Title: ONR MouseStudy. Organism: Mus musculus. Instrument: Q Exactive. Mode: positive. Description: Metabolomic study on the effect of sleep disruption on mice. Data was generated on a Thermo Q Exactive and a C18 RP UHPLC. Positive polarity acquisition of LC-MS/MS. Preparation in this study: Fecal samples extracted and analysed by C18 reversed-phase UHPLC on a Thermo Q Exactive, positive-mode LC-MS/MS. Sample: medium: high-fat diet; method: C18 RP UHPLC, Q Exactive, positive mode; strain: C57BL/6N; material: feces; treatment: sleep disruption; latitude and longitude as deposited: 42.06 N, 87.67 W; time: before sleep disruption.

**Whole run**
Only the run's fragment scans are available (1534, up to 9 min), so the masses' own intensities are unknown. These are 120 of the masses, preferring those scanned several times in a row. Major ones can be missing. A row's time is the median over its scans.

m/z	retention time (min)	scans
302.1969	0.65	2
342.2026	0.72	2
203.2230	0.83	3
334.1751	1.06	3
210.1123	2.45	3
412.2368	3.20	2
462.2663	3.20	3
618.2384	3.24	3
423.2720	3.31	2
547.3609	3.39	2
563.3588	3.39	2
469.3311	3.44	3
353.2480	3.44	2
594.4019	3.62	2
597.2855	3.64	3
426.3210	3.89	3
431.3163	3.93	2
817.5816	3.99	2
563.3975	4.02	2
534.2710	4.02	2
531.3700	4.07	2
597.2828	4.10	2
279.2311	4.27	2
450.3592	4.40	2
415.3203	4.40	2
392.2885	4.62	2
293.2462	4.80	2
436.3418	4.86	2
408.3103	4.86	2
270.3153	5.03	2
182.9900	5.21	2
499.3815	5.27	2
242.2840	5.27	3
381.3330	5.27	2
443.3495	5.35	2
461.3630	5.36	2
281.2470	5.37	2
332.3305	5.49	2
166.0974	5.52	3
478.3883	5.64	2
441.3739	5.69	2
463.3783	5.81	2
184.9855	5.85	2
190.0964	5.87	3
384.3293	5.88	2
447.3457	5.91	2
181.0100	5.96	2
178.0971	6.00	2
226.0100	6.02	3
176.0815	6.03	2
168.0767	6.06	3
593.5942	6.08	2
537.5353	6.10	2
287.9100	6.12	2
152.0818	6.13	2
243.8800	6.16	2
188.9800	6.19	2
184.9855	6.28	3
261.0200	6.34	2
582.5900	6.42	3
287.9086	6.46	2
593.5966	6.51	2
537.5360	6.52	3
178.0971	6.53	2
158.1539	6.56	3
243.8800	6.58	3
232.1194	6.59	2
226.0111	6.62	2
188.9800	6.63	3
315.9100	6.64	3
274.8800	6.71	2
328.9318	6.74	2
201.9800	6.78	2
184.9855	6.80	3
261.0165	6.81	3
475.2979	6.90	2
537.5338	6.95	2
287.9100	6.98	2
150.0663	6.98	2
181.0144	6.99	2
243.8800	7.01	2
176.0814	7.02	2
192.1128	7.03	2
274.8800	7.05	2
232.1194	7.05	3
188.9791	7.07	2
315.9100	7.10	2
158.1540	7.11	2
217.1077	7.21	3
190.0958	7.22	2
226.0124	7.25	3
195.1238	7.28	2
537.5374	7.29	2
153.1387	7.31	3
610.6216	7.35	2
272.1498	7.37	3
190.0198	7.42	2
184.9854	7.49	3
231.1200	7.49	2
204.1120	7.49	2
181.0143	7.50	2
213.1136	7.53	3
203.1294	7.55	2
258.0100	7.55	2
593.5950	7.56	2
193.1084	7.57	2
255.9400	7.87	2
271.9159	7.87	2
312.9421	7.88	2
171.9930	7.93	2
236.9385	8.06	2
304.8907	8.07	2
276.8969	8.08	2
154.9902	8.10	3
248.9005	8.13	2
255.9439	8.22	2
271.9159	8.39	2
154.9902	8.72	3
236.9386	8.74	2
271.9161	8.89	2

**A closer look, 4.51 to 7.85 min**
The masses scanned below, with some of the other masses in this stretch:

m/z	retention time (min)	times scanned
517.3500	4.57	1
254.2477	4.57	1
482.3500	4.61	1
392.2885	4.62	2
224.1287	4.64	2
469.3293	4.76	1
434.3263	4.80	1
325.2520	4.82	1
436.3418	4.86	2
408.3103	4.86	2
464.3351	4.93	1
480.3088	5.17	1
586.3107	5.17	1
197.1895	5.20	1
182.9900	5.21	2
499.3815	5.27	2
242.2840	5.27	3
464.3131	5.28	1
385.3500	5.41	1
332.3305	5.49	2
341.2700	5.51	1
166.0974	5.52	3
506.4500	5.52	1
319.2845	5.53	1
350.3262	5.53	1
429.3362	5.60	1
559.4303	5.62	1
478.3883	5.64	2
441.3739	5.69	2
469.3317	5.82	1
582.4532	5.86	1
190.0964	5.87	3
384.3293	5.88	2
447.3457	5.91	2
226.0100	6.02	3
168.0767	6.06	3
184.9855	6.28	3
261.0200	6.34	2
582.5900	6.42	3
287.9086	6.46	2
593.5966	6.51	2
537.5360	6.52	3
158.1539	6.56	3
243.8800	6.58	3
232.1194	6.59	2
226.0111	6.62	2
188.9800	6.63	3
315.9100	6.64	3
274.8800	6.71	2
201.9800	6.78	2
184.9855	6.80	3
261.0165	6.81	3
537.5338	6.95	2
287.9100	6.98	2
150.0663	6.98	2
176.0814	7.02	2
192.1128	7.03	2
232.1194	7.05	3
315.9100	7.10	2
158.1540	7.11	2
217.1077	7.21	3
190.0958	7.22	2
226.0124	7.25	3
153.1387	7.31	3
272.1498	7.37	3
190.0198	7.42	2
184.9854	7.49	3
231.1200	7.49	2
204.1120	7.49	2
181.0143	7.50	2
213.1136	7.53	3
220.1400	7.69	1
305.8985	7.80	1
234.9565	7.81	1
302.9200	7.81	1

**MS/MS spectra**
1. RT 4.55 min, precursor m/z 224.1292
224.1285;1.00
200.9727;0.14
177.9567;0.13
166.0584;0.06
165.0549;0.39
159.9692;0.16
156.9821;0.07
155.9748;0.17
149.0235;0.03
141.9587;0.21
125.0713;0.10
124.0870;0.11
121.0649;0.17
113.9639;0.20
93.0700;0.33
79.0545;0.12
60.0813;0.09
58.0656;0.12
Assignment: Tentative composition C12H18NO3+.

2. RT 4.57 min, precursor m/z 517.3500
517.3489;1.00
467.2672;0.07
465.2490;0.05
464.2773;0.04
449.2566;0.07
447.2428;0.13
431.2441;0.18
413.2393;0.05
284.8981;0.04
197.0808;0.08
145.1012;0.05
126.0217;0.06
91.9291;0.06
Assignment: Composition C29H50NaO6+; not identified further. Another ion of the same compound would help confirm this.

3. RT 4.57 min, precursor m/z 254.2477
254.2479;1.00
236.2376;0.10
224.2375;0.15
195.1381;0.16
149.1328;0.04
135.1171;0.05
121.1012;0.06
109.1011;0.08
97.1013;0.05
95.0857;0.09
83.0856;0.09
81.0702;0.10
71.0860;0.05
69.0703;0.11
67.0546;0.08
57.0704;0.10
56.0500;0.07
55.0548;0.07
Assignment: Composition C16H32NO+; not identified further. May be an in-source fragment. Estimated probability 1.00.
Assigned peaks: m/z 55.0548 C4H7+; m/z 56.0500 C3H6N+; m/z 57.0704 C4H9+; m/z 67.0546 C5H7+; m/z 69.0703 C5H9+; m/z 71.0860 C5H11+; m/z 81.0702 C6H9+; m/z 83.0856 C6H11+; m/z 95.0857 C7H11+; m/z 97.1013 C7H13+; m/z 109.1011 C8H13+; m/z 121.1012 C9H13+; m/z 135.1171 C10H15+; m/z 224.2375 C15H30N+; m/z 236.2376 C16H30N+; m/z 254.2479 C16H32NO+ (precursor)

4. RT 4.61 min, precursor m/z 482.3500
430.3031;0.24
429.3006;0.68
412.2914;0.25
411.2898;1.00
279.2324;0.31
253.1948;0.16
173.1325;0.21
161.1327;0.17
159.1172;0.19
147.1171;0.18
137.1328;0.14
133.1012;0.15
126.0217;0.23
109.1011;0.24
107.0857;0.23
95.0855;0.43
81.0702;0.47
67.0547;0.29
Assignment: Level 3: related to the [M+NH4]+ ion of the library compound, CCC1C(O)C2C(CC(O)C3(C)C(C(C)CC(C)C(=O)O)CCC23)C2(C)CCC(O)CC12, with +O -H2 (+13.9793 Da). Ion C27H48NO6+, neutral C27H44O6. Treat the relationship as a lead only.
Assigned peaks: m/z 67.0547 C5H7+; m/z 81.0702 C6H9+; m/z 95.0855 C7H11+; m/z 107.0857 C8H11+; m/z 109.1011 C8H13+; m/z 133.1012 C10H13+; m/z 147.1171 C11H15+; m/z 159.1172 C12H15+; m/z 161.1327 C12H17+; m/z 173.1325 C13H17+; m/z 253.1948 C19H25+; m/z 411.2898 C27H39O3+; m/z 429.3006 C27H41O4+

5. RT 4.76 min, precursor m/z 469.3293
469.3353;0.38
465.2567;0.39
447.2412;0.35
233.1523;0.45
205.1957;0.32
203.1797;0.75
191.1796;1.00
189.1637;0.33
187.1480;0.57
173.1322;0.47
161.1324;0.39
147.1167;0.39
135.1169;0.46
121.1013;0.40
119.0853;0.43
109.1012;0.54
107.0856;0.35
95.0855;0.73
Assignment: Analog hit: 3-O-acetyl-11-hydroxy-beta-boswellic acid | CC(=O)OC1CCC2(C)C(CCC3(C)C2C(O)C=C2C4C(C)C(C)CCC4(C)CCC23C)C1(C)C(=O)O | [M+H-H2O]+ | delta -28.0313 | -C2H4. Ion formula C30H45O4+. Treat the relationship as a lead only.
Assigned peaks: m/z 95.0855 C7H11+; m/z 107.0856 C8H11+; m/z 109.1012 C8H13+; m/z 119.0853 C9H11+; m/z 121.1013 C9H13+; m/z 135.1169 C10H15+; m/z 147.1167 C11H15+; m/z 161.1324 C12H17+; m/z 173.1322 C13H17+; m/z 187.1480 C14H19+; m/z 189.1637 C14H21+; m/z 191.1796 C14H23+; m/z 203.1797 C15H23+; m/z 205.1957 C15H25+; m/z 233.1523 C15H21O2+; m/z 469.3353 C30H45O4+ (precursor)

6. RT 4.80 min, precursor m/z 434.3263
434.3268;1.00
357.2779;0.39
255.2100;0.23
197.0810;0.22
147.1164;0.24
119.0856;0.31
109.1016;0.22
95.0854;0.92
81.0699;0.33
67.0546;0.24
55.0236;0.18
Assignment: Composition C26H44NO4+; not identified further. Estimated probability 0.96.
Assigned peaks: m/z 67.0546 C5H7+; m/z 81.0699 C6H9+; m/z 95.0854 C7H11+; m/z 109.1016 C8H13+; m/z 119.0856 C9H11+; m/z 147.1164 C11H15+; m/z 197.0810 C10H13O4+; m/z 255.2100 C19H27+; m/z 357.2779 C24H37O2+; m/z 434.3268 C26H44NO4+ (precursor)

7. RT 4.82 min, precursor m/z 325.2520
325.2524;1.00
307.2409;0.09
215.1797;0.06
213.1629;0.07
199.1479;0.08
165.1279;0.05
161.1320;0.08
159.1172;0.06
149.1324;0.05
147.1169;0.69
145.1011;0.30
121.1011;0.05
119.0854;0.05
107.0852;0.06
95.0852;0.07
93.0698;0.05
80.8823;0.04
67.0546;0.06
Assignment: Composition C23H33O+; not identified further. Estimated probability 0.99.
Assigned peaks: m/z 67.0546 C5H7+; m/z 93.0698 C7H9+; m/z 95.0852 C7H11+; m/z 107.0852 C8H11+; m/z 119.0854 C9H11+; m/z 121.1011 C9H13+; m/z 145.1011 C11H13+; m/z 147.1169 C11H15+; m/z 149.1324 C11H17+; m/z 159.1172 C12H15+; m/z 161.1320 C12H17+; m/z 165.1279 C11H17O+; m/z 199.1479 C15H19+; m/z 213.1629 C16H21+; m/z 215.1797 C16H23+; m/z 307.2409 C23H31+; m/z 325.2524 C23H33O+ (precursor)

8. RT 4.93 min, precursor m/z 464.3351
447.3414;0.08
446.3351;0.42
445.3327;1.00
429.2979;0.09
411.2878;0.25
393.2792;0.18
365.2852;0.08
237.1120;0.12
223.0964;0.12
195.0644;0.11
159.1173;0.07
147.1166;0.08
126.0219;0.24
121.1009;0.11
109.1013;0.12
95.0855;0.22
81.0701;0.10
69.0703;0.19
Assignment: Low-mass fragments fit 159.1173 C12H15+, 147.1166 C11H15+, 121.1009 C9H13+, 109.1013 C8H13+, 95.0855 C7H11+, 81.0701 C6H9+, 69.0703 C5H9+.

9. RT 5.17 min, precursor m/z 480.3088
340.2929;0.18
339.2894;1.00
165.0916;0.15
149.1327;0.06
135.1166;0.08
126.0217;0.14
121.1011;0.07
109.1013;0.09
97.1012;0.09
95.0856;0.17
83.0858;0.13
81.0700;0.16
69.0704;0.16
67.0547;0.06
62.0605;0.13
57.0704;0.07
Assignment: Fragments are those of a lysophosphatidylethanolamine. Mass fits LPE 18:1, C23H46NO7P, as [M+H]+. Double-bond position and branching are not determined.
Assigned peaks: m/z 57.0704 C4H9+; m/z 62.0605 C2H8NO+; m/z 67.0547 C5H7+; m/z 69.0704 C5H9+; m/z 81.0700 C6H9+; m/z 83.0858 C6H11+; m/z 95.0856 C7H11+; m/z 97.1012 C7H13+; m/z 109.1013 C8H13+; m/z 121.1011 C9H13+; m/z 135.1166 C10H15+; m/z 149.1327 C11H17+; m/z 165.0916 C10H13O2+; m/z 339.2894 C21H39O3+

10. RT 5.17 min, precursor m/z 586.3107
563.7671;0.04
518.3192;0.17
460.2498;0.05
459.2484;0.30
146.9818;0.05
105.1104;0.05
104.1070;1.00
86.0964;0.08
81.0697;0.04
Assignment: Low-mass fragments fit 104.1070 C5H14NO+, 86.0964 C5H12N+. Candidate ion formulas, none certain: C27H50NNaO9P+, score 0.08.

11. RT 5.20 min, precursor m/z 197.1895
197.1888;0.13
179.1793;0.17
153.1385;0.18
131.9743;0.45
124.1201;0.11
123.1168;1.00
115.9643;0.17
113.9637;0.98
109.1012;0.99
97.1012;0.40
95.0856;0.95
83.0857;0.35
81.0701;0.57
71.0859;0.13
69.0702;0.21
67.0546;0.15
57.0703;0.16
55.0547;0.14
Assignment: Composition C13H25O+; not identified further. Estimated probability 0.99.
Assigned peaks: m/z 55.0547 C4H7+; m/z 57.0703 C4H9+; m/z 67.0546 C5H7+; m/z 69.0702 C5H9+; m/z 71.0859 C5H11+; m/z 81.0701 C6H9+; m/z 83.0857 C6H11+; m/z 95.0856 C7H11+; m/z 97.1012 C7H13+; m/z 109.1012 C8H13+; m/z 123.1168 C9H15+; m/z 179.1793 C13H23+; m/z 197.1888 C13H25O+ (precursor)

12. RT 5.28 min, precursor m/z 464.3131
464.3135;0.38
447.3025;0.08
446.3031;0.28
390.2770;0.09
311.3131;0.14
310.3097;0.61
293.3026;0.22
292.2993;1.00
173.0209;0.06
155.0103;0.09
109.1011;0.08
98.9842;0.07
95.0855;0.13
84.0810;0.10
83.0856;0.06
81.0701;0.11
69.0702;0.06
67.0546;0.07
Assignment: Likely formula C23H46NO6P ([M+H]+, ion C23H47NO6P+). Estimated probability 0.98. Likely class: Glycerophospholipids.
Candidates for C23H46NO6P [M+H]+, with the chance of each: CCCCCC=CCC=CCCCCCCCCNCCOP(=O)(O)OCC(O)CO (in silico): 13%; something else: 87%
Assigned peaks: m/z 67.0546 C5H7+; m/z 69.0702 C5H9+; m/z 81.0701 C6H9+; m/z 83.0856 C6H11+; m/z 84.0810 C5H10N+; m/z 95.0855 C7H11+; m/z 98.9842 H4O4P+; m/z 109.1011 C8H13+; m/z 155.0103 C3H8O5P+; m/z 173.0209 C3H10O6P+; m/z 292.2993 C20H38N+; m/z 310.3097 C20H40NO+; m/z 390.2770 C20H41NO4P+; m/z 446.3031 C23H45NO5P+; m/z 464.3135 C23H47NO6P+ (precursor)

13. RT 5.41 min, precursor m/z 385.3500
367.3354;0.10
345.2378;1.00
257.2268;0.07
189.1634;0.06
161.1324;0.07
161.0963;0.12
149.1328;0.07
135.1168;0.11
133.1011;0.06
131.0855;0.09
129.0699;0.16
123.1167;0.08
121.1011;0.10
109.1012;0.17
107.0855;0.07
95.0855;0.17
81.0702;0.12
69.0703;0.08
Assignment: Low-mass fragments fit 161.1324 C12H17+, 149.1328 C11H17+, 135.1168 C10H15+, 133.1011 C10H13+, 131.0855 C10H11+, 129.0699 C10H9+, 123.1167 C9H15+, 121.1011 C9H13+, 109.1012 C8H13+, 107.0855 C8H11+, 95.0855 C7H11+, 81.0702 C6H9+, 69.0703 C5H9+.

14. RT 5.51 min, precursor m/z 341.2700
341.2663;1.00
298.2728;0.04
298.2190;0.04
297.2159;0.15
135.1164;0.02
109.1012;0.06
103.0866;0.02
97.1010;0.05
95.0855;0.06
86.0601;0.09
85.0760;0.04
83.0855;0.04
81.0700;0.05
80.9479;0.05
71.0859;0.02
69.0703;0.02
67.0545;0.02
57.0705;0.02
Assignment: Low-mass fragments fit 135.1164 C10H15+, 109.1012 C8H13+, 103.0866 C4H11N2O+, 97.1010 C7H13+, 95.0855 C7H11+, 86.0601 C4H8NO+, 85.0760 C4H9N2+, 83.0855 C6H11+, 81.0700 C6H9+, 71.0859 C5H11+, 69.0703 C5H9+, 67.0545 C5H7+, 57.0705 C4H9+.

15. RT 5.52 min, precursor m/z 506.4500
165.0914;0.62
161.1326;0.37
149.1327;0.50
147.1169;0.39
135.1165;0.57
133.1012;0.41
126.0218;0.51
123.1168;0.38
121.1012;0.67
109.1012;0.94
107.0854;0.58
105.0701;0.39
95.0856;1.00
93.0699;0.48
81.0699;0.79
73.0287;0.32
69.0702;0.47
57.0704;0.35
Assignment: Low-mass fragments fit 161.1326 C12H17+, 149.1327 C11H17+, 147.1169 C11H15+, 135.1165 C10H15+, 133.1012 C10H13+, 123.1168 C9H15+, 121.1012 C9H13+, 109.1012 C8H13+, 107.0854 C8H11+, 105.0701 C8H9+, 95.0856 C7H11+, 93.0699 C7H9+, 81.0699 C6H9+, 73.0287 C3H5O2+, 69.0702 C5H9+, 57.0704 C4H9+.

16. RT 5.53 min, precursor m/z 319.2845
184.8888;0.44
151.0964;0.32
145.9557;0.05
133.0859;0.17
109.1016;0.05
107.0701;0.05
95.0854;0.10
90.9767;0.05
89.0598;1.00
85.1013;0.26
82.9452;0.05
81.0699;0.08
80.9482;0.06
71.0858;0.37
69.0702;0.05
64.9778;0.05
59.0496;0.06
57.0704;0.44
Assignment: Likely Triethylene Glycol Monododecyl Ether, CCCCCCCCCCCCOCCOCCOCCO or a close isomer (C18H38O4, [M+H]+). Estimated probability 0.74. Likely class: Organooxygen compounds.
Assigned peaks: m/z 57.0704 C4H9+; m/z 59.0496 C3H7O+; m/z 69.0702 C5H9+; m/z 71.0858 C5H11+; m/z 81.0699 C6H9+; m/z 85.1013 C6H13+; m/z 95.0854 C7H11+; m/z 107.0701 C4H11O3+; m/z 109.1016 C8H13+; m/z 151.0964 C6H15O4+

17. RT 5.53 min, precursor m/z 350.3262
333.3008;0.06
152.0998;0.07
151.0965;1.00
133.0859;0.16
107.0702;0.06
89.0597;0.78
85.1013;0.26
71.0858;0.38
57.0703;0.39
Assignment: Tentatively 2-[2-(2-tridecoxyethoxy)ethoxy]ethanol, CCCCCCCCCCCCCOCCOCCOCCO or a related isomer (C19H40O4, [M+NH4]+). Estimated probability 0.59. Likely class: Organooxygen compounds.
Assigned peaks: m/z 57.0703 C4H9+; m/z 71.0858 C5H11+; m/z 85.1013 C6H13+; m/z 107.0702 C4H11O3+; m/z 151.0965 C6H15O4+; m/z 333.3008 C19H41O4+

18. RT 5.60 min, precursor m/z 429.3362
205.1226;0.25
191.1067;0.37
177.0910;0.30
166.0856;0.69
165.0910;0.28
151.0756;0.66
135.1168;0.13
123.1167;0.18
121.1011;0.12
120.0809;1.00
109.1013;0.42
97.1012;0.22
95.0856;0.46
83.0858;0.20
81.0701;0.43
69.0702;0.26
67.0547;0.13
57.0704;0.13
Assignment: Low-mass fragments fit 135.1168 C10H15+, 123.1167 C9H15+, 121.1011 C9H13+, 120.0809 C8H10N+, 109.1013 C8H13+, 97.1012 C7H13+, 95.0856 C7H11+, 83.0858 C6H11+, 81.0701 C6H9+, 69.0702 C5H9+, 67.0547 C5H7+, 57.0704 C4H9+.

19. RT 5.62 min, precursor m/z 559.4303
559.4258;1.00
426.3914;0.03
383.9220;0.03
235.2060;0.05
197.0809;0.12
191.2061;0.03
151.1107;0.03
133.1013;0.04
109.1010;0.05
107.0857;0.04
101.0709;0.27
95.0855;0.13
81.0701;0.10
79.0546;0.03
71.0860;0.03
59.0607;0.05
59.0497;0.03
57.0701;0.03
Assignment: Low-mass fragments fit 133.1013 C10H13+, 109.1010 C8H13+, 107.0857 C8H11+, 101.0709 C4H9N2O+, 95.0855 C7H11+, 81.0701 C6H9+, 79.0546 C6H7+, 71.0860 C5H11+, 59.0607 C2H7N2+, 59.0497 C3H7O+, 57.0701 C4H9+. Candidate ion formulas, none certain: C30H59N2O7+, score 0.21.

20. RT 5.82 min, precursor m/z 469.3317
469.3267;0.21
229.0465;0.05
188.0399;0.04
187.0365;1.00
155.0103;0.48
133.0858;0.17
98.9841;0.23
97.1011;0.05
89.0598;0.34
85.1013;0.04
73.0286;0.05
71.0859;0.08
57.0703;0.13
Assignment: Low-mass fragments fit 89.0598 C4H9O2+, 71.0859 C5H11+, 57.0703 C4H9+.

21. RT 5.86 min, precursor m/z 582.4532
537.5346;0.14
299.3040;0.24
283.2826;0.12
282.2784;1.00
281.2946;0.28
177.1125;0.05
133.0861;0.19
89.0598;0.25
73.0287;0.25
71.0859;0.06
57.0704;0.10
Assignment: Low-mass fragments fit 133.0861 C6H13O3+, 89.0598 C4H9O2+, 73.0287 C3H5O2+, 71.0859 C5H11+, 57.0704 C4H9+.

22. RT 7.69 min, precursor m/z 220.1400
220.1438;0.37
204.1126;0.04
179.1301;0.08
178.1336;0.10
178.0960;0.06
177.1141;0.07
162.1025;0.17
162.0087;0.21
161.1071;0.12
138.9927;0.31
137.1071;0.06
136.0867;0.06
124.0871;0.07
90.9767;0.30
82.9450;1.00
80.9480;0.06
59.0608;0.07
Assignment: Low-mass fragments fit 137.1071 C8H13N2+, 59.0608 C2H7N2+.

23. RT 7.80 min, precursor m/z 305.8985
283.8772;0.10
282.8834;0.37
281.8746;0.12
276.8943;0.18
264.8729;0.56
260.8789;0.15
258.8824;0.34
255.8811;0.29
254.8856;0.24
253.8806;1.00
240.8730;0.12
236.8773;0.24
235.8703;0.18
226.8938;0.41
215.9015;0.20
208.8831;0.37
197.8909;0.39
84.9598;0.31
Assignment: Reads as inorganic or metal-containing ion. Estimated probability 0.80.

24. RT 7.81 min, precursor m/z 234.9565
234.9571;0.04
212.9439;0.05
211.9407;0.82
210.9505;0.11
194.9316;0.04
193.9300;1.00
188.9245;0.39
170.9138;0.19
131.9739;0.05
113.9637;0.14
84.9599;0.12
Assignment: Reads as inorganic or metal-containing ion. Estimated probability 0.80.

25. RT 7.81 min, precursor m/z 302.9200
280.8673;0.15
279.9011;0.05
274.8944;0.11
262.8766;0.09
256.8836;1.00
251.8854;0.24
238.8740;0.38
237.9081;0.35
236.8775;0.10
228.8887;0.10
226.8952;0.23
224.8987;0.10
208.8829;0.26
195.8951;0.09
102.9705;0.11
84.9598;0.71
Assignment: Reads as inorganic or metal-containing ion. Estimated probability 0.80.

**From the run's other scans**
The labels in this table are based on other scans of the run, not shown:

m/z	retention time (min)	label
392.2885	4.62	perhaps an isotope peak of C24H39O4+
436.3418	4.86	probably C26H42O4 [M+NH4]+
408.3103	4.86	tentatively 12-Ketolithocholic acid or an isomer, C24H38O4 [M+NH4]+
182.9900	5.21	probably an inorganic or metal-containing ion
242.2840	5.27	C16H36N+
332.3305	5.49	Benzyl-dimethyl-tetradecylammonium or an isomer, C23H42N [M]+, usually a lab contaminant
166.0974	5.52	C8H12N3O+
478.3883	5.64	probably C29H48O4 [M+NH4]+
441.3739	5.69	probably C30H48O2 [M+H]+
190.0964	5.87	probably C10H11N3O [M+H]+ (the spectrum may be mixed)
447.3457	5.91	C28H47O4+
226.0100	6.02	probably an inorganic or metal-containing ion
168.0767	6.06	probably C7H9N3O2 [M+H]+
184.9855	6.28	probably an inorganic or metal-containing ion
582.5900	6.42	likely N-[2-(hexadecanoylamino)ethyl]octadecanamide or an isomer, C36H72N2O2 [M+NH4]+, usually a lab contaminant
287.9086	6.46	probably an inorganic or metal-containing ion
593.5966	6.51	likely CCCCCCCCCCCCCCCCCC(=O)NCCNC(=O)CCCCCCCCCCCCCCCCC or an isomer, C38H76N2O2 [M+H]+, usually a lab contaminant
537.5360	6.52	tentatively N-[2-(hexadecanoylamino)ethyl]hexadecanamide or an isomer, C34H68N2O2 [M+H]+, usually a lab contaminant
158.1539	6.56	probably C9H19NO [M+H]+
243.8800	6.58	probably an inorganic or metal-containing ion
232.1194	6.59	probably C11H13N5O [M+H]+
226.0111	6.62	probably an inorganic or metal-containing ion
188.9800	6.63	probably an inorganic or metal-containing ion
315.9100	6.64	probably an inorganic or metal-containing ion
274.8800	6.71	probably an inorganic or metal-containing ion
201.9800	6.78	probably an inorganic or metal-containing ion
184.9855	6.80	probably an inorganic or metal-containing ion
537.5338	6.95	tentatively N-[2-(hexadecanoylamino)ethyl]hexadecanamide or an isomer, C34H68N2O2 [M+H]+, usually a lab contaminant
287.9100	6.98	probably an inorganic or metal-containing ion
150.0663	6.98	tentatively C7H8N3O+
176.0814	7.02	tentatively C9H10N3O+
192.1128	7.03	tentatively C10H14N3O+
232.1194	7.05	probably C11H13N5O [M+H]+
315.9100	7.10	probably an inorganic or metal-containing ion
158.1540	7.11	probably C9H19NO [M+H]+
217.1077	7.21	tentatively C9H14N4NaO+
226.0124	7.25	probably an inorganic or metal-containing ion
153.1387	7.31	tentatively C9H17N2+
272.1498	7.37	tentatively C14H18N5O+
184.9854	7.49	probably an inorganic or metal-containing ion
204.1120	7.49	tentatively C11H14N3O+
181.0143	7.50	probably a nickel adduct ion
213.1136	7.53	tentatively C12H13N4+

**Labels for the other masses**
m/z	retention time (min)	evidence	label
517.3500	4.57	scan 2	probably C29H50NaO6+
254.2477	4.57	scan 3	C16H32NO+
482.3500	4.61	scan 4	probably C27H44O6 [M+NH4]+
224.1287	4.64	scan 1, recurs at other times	tentatively C12H18NO3+ (perhaps background, or a peak's tail)
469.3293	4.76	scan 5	C30H45O4+
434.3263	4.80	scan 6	C26H44NO4+
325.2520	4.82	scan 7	C23H33O+
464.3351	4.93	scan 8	unlabelled
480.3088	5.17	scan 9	LPE 18:1, C23H46NO7P [M+H]+
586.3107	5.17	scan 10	unlabelled
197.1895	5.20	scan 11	C13H25O+
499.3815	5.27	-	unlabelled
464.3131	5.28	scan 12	probably C23H46NO6P [M+H]+
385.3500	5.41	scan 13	unlabelled
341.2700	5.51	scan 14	unlabelled
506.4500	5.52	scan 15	unlabelled
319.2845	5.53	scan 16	likely Triethylene Glycol Monododecyl Ether or an isomer, C18H38O4 [M+H]+, usually a lab contaminant
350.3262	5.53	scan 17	tentatively 2-[2-(2-tridecoxyethoxy)ethoxy]ethanol or an isomer, C19H40O4 [M+NH4]+, usually a lab contaminant
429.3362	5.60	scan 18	unlabelled
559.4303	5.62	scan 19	unlabelled
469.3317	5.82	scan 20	unlabelled
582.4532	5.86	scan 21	unlabelled
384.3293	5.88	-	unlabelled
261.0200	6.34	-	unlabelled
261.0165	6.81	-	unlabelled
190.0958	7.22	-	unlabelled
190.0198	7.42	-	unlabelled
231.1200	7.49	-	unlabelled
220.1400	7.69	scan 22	unlabelled
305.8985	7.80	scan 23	probably an inorganic or metal-containing ion
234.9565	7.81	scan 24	probably an inorganic or metal-containing ion
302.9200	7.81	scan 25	probably an inorganic or metal-containing ion